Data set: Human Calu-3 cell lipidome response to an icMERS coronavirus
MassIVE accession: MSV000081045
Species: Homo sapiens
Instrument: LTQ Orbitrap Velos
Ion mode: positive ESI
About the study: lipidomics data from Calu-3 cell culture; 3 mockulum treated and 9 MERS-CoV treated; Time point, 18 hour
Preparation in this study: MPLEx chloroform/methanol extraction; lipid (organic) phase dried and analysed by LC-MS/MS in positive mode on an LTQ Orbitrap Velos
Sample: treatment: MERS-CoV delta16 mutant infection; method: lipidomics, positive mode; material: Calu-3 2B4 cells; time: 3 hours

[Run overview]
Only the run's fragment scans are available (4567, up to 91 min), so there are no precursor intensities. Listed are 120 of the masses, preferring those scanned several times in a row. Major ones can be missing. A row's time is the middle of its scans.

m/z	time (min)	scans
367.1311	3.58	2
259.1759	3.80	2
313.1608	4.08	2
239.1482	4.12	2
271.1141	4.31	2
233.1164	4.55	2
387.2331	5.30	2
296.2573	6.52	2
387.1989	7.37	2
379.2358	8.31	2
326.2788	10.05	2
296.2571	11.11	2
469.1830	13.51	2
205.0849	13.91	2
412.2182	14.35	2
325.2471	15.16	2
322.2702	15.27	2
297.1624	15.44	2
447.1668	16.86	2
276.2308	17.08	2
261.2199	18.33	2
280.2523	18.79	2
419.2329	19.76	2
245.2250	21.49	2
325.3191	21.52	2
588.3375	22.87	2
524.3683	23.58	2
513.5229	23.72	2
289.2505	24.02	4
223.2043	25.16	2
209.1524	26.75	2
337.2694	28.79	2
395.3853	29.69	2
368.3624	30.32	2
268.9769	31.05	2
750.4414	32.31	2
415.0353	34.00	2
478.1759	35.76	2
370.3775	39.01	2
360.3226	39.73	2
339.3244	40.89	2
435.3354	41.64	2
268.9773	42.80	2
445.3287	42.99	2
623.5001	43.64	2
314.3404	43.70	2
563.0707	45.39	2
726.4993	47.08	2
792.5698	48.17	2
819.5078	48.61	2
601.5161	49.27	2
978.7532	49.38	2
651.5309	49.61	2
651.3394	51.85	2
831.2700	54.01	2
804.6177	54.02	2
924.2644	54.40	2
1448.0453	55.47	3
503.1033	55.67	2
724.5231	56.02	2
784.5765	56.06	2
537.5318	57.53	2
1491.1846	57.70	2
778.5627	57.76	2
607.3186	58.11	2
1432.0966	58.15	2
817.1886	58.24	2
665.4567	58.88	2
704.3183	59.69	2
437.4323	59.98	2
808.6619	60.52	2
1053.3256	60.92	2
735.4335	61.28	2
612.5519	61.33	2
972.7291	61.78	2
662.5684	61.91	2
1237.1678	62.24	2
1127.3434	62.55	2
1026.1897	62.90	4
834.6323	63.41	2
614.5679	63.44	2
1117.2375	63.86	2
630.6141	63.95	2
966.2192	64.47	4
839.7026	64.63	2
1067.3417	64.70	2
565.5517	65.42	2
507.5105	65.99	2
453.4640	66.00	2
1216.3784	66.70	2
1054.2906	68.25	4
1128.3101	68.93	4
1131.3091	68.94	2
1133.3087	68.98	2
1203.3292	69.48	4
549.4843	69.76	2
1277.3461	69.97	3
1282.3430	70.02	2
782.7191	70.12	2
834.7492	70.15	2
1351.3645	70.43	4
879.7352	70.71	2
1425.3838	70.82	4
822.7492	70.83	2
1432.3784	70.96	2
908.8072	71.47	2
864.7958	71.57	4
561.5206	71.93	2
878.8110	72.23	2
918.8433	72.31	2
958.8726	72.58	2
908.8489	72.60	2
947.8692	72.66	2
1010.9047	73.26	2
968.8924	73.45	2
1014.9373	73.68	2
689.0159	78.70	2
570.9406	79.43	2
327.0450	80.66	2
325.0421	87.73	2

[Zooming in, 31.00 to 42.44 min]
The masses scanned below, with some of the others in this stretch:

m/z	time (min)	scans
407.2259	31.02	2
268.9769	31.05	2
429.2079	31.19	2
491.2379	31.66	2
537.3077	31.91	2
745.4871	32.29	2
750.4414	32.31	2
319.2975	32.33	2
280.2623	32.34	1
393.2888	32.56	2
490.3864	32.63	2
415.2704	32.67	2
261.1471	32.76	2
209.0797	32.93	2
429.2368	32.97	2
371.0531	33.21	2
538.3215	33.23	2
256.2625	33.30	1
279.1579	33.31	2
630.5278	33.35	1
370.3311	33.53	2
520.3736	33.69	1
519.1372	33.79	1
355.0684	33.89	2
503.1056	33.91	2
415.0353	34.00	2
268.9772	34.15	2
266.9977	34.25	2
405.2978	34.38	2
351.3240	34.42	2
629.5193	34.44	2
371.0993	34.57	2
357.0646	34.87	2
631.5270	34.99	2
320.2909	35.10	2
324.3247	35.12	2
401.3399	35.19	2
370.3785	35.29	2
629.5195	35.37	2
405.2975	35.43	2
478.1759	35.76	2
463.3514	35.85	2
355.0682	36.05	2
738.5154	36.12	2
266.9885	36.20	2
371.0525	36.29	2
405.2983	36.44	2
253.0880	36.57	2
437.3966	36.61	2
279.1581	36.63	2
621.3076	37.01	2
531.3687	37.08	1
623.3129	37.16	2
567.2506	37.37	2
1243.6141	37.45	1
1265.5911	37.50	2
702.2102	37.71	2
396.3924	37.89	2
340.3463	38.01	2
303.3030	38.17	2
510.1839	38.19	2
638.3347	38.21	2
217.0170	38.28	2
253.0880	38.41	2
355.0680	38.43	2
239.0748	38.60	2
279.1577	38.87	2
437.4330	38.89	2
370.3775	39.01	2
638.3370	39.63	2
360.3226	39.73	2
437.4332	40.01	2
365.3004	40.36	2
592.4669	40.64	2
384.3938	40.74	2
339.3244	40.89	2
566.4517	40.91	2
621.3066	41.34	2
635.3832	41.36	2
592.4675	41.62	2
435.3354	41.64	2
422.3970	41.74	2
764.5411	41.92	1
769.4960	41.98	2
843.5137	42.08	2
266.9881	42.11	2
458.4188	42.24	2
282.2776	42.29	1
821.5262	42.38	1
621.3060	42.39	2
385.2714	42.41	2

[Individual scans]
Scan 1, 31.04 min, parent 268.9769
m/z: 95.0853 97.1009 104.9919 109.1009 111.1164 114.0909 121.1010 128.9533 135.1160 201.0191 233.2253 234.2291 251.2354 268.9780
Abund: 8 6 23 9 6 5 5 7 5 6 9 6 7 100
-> Unassigned.

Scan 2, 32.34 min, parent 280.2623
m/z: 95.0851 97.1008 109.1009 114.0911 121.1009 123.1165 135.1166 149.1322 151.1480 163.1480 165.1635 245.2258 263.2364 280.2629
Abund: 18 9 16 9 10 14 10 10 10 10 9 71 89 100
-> Likely formula C18H33NO ([M+H]+, ion C18H34NO+). Likely class: Fatty Acyls.
Peak assignments:
  95.0851: C7H11+
  97.1008: C7H13+
  109.1009: C8H13+
  114.0911: C6H12NO+
  121.1009: C9H13+
  123.1165: C9H15+
  135.1166: C10H15+
  149.1322: C11H17+
  151.1480: C11H19+
  163.1480: C12H19+
  165.1635: C12H21+
  245.2258: C18H29+ loss of H2O + NH3
  263.2364: C18H31O+ loss of NH3
  280.2629: C18H34NO+ precursor

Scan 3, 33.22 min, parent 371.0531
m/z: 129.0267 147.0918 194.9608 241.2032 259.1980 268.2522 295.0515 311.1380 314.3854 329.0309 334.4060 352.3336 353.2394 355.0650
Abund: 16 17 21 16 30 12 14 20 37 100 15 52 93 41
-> Likely metal adduct ion. A better scan would help confirm this.

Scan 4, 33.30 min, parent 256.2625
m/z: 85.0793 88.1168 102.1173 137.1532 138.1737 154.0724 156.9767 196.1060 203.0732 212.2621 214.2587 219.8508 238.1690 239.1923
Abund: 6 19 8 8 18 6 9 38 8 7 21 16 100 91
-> Ion formula probably C16H34NO+. Much of the strong signal is not assigned to this ion.

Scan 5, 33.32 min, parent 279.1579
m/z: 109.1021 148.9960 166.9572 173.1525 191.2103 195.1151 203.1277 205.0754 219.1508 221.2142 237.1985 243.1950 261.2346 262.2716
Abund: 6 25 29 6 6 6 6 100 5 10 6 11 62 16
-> Ion formula C16H23O4+; adduct and structure open. A better scan would help confirm this. Much of the strong signal is not assigned to this ion.

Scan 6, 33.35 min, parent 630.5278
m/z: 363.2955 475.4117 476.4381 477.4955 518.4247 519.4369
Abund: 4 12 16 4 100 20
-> Likely inorganic or metal-containing ion. A better scan would help confirm this.

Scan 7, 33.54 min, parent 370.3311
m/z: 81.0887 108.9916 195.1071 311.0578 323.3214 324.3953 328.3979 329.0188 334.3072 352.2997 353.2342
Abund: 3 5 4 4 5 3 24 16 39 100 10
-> Ion formula probably C22H44NO3+. A better scan would help confirm this.

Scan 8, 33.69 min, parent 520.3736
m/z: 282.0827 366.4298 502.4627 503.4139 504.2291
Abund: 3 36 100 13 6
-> Ion formula C27H55NO6P+; adduct and structure open. A better scan would help confirm this. Much of the strong signal is not assigned to this ion.

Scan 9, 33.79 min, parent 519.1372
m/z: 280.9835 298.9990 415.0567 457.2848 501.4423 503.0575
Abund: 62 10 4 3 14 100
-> Likely siloxane background ion. A better scan would help confirm this.

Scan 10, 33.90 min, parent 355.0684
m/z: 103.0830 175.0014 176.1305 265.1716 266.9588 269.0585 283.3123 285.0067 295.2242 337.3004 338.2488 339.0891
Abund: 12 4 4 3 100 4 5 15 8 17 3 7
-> Likely siloxane background ion. A better scan would help confirm this.

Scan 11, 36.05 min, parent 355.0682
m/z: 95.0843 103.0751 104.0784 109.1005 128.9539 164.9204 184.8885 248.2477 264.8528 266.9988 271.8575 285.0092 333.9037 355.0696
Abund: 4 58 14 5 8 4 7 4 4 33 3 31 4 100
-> Likely siloxane background ion. A better scan would help confirm this.

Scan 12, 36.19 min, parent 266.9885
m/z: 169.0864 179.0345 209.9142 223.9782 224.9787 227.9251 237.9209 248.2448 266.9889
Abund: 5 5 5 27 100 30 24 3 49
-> Likely inorganic or metal-containing ion.

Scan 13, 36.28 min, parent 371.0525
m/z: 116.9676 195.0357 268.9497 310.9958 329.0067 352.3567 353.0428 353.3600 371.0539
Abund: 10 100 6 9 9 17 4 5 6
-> Likely metal adduct ion.

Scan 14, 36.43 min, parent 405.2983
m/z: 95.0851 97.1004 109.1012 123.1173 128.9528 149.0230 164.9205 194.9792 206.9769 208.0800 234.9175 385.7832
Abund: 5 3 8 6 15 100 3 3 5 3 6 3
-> Ion formula probably C25H41O4+. Likely class: Benzene and substituted derivatives.
Peak assignments:
  95.0851: C7H11+
  109.1012: C8H13+
  123.1173: C9H15+
  149.0230: C8H5O3+

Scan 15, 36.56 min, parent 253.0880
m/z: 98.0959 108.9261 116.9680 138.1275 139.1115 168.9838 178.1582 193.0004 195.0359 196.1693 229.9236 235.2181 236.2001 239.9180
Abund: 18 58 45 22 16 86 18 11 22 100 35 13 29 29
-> By mass alone: 139.1115 C9H15O+.

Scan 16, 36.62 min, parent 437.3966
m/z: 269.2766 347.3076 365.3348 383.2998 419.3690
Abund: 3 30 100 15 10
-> Ion formula probably C28H53O3+. A better scan would help confirm this. Much of the strong signal is not assigned to this ion.

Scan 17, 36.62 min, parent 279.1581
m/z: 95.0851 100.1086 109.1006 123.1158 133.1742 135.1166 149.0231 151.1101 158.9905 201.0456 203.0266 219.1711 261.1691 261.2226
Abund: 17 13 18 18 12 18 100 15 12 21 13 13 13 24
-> Likely formula C16H22O4 ([M+H]+, ion C16H23O4+). Likely class: Benzene and substituted derivatives.
Peak assignments:
  95.0851: C7H11+
  109.1006: C8H13+
  123.1158: C9H15+
  135.1166: C10H15+
  149.0231: C8H5O3+
Possible structures for C16H22O4 [M+H]+ (probability):
  Dibutyl phthalate, CCCCOC(=O)c1ccccc1C(=O)OCCCC 0.09
  Diisobutyl phthalate, CC(C)COC(=O)c1ccccc1C(=O)OCC(C)C 0.03
  something else 0.88

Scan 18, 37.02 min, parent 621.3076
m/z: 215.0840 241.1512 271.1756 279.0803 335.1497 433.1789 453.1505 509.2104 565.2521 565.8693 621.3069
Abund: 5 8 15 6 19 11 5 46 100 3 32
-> Ion formula C33H51O7P2+; adduct and structure open. A better scan would help confirm this.

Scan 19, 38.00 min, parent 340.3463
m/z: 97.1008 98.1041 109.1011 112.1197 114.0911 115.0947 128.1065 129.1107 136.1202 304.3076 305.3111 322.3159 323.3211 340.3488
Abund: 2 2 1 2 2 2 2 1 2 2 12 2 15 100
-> Mass differences fit NH3 to 323.3211, H2O + NH3 to 305.3111. By mass alone: 128.1065 C7H14NO+, 114.0911 C6H12NO+, 109.1011 C8H13+, 97.1008 C7H13+.

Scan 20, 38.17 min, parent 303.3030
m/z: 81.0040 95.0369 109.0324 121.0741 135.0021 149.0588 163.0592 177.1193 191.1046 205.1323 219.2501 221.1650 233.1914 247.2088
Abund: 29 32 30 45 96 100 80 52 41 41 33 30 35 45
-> Ion formula C22H39+; adduct and structure open. A better scan would help confirm this. Much of the strong signal is not assigned to this ion.

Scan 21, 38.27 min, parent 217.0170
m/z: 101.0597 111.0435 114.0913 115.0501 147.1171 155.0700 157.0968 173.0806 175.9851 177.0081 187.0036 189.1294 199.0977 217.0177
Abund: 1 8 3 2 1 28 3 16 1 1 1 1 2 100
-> Unknown.

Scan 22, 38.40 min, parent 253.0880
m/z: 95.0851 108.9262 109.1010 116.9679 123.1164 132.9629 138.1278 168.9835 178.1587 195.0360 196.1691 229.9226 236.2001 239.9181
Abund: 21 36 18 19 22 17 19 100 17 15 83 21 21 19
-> By mass alone: 123.1164 C9H15+, 109.1010 C8H13+, 95.0851 C7H11+.

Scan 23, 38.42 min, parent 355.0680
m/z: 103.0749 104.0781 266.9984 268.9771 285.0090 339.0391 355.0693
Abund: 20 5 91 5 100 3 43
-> Likely siloxane background ion.

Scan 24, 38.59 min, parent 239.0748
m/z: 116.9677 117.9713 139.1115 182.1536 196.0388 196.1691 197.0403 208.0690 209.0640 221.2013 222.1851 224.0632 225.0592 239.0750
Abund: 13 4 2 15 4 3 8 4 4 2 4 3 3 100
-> Mass differences fit CH2O to 209.0640.

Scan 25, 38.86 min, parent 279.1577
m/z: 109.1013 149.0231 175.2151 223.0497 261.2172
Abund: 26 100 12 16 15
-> Likely formula C16H22O4 ([M+H]+, ion C16H23O4+). Likely class: Benzene and substituted derivatives.
Peak assignments:
  109.1013: C8H13+
  149.0231: C8H5O3+
Possible structures for C16H22O4 [M+H]+ (probability):
  Dibutyl phthalate, CCCCOC(=O)c1ccccc1C(=O)OCCCC 0.34
  Diisobutyl phthalate, CC(C)COC(=O)c1ccccc1C(=O)OCC(C)C 0.07
  Octyl hydrogen phthalate, CCCCCCCCOC(=O)c1ccccc1C(=O)O 0.05
  something else 0.54

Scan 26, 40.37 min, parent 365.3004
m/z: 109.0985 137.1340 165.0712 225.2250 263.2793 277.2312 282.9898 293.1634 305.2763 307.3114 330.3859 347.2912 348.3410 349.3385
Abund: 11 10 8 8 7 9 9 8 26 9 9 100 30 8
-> Ion formula probably C21H42NaO3+.
Peak assignments:
  347.2912: C21H40NaO2+ loss of H2O
Possible structures for C21H42O3 [M+Na]+ (probability):
  Propylene glycol monostearate, CCCCCCCCCCCCCCCCCC(=O)OCC(C)O 0.10
  methyl 14-hydroxyicosanoate, CCCCCCC(O)CCCCCCCCCCCCC(=O)OC 0.03
  something else 0.87

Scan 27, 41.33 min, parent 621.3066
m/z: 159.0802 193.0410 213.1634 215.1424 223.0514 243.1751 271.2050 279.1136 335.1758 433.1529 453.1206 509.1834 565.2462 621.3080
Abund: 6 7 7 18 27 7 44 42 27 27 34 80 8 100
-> Likely formula C33H50O7P2 ([M+H]+, ion C33H51O7P2+). Likely class: Benzene and substituted derivatives.
Peak assignments:
  159.0802: C11H11O+
  213.1634: C16H21+
  215.1424: C15H19O+
  223.0514: C11H12O3P+
  271.2050: C19H27O+
  279.1136: C15H20O3P+
  335.1758: C19H28O3P+
  433.1529: C19H31O7P2+
  453.1206: C21H27O7P2+
  509.1834: C25H35O7P2+
  565.2462: C29H43O7P2+ loss of C4H8
  621.3080: C33H51O7P2+ precursor

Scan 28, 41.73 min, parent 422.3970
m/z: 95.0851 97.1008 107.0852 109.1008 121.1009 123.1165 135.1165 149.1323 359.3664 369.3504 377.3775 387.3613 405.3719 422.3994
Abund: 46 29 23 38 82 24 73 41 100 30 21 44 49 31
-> Ion formula probably C27H52NO2+.
Peak assignments:
  95.0851: C7H11+
  97.1008: C7H13+
  107.0852: C8H11+
  109.1008: C8H13+
  121.1009: C9H13+
  123.1165: C9H15+
  135.1165: C10H15+
  149.1323: C11H17+
  359.3664: C26H47+ loss of CH5NO2
  369.3504: C27H45+ loss of 2 H2O + NH3
  377.3775: C26H49O+ loss of CH3NO
  387.3613: C27H47O+ loss of H2O + NH3
  405.3719: C27H49O2+ loss of NH3
  422.3994: C27H52NO2+ precursor

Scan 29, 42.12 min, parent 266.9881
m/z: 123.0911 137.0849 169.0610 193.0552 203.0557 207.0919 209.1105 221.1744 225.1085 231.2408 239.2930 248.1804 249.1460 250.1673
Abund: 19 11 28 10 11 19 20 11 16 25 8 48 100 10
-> Likely inorganic or metal-containing ion. A better scan would help confirm this.

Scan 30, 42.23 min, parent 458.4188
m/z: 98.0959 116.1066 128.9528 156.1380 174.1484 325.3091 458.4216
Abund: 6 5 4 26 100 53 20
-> Likely formula C27H55NO4 ([M+H]+, ion C27H56NO4+). Likely class: Fatty Acyls.
Peak assignments:
  98.0959: C6H12N+
  116.1066: C6H14NO+
  156.1380: C9H18NO+
  174.1484: C9H20NO2+
  325.3091: C21H41O2+
  458.4216: C27H56NO4+ precursor
Possible structures for C27H55NO4 [M+H]+ (probability):
  CCCCCCCCCCCCCCCCCC(=O)OC(C)CN(CC(C)O)CC(C)O (in silico) 0.10
  something else 0.90

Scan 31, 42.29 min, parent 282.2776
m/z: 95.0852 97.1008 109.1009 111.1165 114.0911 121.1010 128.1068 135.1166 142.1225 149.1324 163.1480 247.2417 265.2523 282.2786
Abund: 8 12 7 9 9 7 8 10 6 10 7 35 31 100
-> C18H35NO, seen as [M+H]+: FA 18:1 amide. Belongs to fatty acid amide.
Peak assignments:
  95.0852: C7H11+
  97.1008: C7H13+
  109.1009: C8H13+
  111.1165: C8H15+
  114.0911: C6H12NO+
  121.1010: C9H13+
  128.1068: C7H14NO+
  135.1166: C10H15+
  142.1225: C8H16NO+
  149.1324: C11H17+
  247.2417: C18H31+ loss of H2O + NH3
  265.2523: C18H33O+ loss of NH3
  282.2786: C18H36NO+ precursor

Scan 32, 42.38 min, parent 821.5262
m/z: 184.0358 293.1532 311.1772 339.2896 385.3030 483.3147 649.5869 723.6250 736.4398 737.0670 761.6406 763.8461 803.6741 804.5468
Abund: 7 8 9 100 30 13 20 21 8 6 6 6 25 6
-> Ion formula probably C46H78O10P+. A better scan would help confirm this.

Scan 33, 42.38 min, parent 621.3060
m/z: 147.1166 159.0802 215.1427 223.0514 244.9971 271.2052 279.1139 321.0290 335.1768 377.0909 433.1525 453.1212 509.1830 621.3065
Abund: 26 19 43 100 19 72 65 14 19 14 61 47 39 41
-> Likely formula C33H50O7P2 ([M+H]+, ion C33H51O7P2+). Likely class: Benzene and substituted derivatives.
Peak assignments:
  147.1166: C11H15+
  159.0802: C11H11O+
  215.1427: C15H19O+
  223.0514: C11H12O3P+
  244.9971: C5H11O7P2+
  271.2052: C19H27O+
  279.1139: C15H20O3P+
  321.0290: C11H15O7P2+
  335.1768: C19H28O3P+
  377.0909: C15H23O7P2+
  433.1525: C19H31O7P2+
  453.1212: C21H27O7P2+
  509.1830: C25H35O7P2+
  621.3065: C33H51O7P2+ precursor

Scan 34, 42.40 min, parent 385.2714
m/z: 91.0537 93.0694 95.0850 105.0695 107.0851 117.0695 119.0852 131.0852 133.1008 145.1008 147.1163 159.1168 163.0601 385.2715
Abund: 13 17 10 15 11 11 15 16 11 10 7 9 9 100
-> Ion formula C25H37O3+; adduct and structure open.
Peak assignments:
  91.0537: C7H7+
  93.0694: C7H9+
  95.0850: C7H11+
  105.0695: C8H9+
  107.0851: C8H11+
  117.0695: C9H9+
  119.0852: C9H11+
  131.0852: C10H11+
  133.1008: C10H13+
  145.1008: C11H13+
  147.1163: C11H15+
  159.1168: C12H15+
  385.2715: C25H37O3+ precursor

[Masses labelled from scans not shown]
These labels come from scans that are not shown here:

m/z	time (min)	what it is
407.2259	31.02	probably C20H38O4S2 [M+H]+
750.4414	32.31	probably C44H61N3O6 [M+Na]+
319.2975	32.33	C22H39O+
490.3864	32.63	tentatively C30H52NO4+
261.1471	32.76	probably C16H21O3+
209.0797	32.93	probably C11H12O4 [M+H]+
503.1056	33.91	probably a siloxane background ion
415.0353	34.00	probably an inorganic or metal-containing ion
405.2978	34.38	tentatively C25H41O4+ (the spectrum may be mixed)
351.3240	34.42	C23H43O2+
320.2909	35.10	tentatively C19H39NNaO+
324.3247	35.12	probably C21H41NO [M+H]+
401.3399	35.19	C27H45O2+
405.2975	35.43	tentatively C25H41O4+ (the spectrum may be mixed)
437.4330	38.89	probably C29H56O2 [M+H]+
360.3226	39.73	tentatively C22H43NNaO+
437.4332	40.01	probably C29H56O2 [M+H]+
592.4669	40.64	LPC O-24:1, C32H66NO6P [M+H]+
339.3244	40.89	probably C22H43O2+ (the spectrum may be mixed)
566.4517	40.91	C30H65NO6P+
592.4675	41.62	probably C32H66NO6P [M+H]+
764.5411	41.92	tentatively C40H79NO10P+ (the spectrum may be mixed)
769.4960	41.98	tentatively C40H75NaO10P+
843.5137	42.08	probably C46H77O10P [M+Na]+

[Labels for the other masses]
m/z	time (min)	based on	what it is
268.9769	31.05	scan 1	unknown
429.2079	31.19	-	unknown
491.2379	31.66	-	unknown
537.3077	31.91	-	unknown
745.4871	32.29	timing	probably [M+NH4]+ of the molecule that gives 750.4414 (C44H61N3O6)
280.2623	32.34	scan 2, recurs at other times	probably C18H33NO [M+H]+ (perhaps background, or a peak's tail)
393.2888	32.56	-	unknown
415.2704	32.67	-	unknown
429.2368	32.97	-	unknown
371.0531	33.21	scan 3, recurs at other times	probably a metal adduct ion (perhaps background, or a peak's tail)
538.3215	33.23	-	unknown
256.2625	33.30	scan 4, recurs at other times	tentatively C16H34NO+ (the spectrum may be mixed) (perhaps background, or a peak's tail)
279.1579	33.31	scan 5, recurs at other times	probably C16H23O4+ (the spectrum may be mixed) (perhaps background, or a peak's tail)
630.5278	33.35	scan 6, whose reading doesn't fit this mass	unknown
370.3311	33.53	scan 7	tentatively C22H44NO3+
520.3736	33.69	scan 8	probably C27H55NO6P+ (the spectrum may be mixed)
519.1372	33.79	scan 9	probably a siloxane background ion
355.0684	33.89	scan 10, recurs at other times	probably a siloxane background ion (perhaps background, or a peak's tail)
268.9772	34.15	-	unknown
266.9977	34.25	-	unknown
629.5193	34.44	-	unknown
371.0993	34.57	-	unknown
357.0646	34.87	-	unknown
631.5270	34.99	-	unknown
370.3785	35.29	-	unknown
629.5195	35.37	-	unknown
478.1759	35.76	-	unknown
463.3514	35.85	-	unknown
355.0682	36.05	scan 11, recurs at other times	probably a siloxane background ion (perhaps background, or a peak's tail)
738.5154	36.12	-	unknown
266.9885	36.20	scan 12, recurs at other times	probably an inorganic or metal-containing ion (perhaps background, or a peak's tail)
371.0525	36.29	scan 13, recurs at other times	probably a metal adduct ion (perhaps background, or a peak's tail)
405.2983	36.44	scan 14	tentatively C25H41O4+
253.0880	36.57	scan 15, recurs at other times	unknown (perhaps background, or a peak's tail)
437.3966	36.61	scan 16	tentatively C28H53O3+ (the spectrum may be mixed)
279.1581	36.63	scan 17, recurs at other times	probably C16H22O4 [M+H]+ (perhaps background, or a peak's tail)
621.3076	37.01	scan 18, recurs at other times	probably C33H51O7P2+ (perhaps background, or a peak's tail)
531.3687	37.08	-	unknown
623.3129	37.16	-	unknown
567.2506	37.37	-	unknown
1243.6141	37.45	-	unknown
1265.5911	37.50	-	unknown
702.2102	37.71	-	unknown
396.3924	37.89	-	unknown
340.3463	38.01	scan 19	unknown
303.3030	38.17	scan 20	probably C22H39+ (the spectrum may be mixed)
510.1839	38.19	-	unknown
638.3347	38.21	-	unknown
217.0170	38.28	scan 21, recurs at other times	unknown (perhaps background, or a peak's tail)
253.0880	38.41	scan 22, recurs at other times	unknown (perhaps background, or a peak's tail)
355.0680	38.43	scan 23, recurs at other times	probably a siloxane background ion (perhaps background, or a peak's tail)
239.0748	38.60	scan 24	unknown
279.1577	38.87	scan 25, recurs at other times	probably C16H22O4 [M+H]+ (perhaps background, or a peak's tail)
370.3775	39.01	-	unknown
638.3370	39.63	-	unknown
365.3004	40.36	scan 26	tentatively C21H42NaO3+
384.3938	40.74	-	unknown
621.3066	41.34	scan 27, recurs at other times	probably C33H50O7P2 [M+H]+ (perhaps background, or a peak's tail)
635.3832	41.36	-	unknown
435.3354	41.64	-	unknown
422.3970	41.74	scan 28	tentatively C27H52NO2+
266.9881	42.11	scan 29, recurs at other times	probably an inorganic or metal-containing ion (perhaps background, or a peak's tail)
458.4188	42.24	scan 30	probably C27H55NO4 [M+H]+
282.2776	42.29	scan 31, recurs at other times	putatively FA 18:1 amide, C18H35NO [M+H]+, usually a lab contaminant (perhaps background, or a peak's tail)
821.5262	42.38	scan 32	tentatively C46H78O10P+
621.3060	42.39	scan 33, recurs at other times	probably C33H50O7P2 [M+H]+ (perhaps background, or a peak's tail)
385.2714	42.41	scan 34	C25H37O3+

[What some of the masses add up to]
- At 32.31 min, 2 masses probably come from one molecule, C44H61N3O6: 750.4414 [M+Na]+ and 745.4871 [M+NH4]+.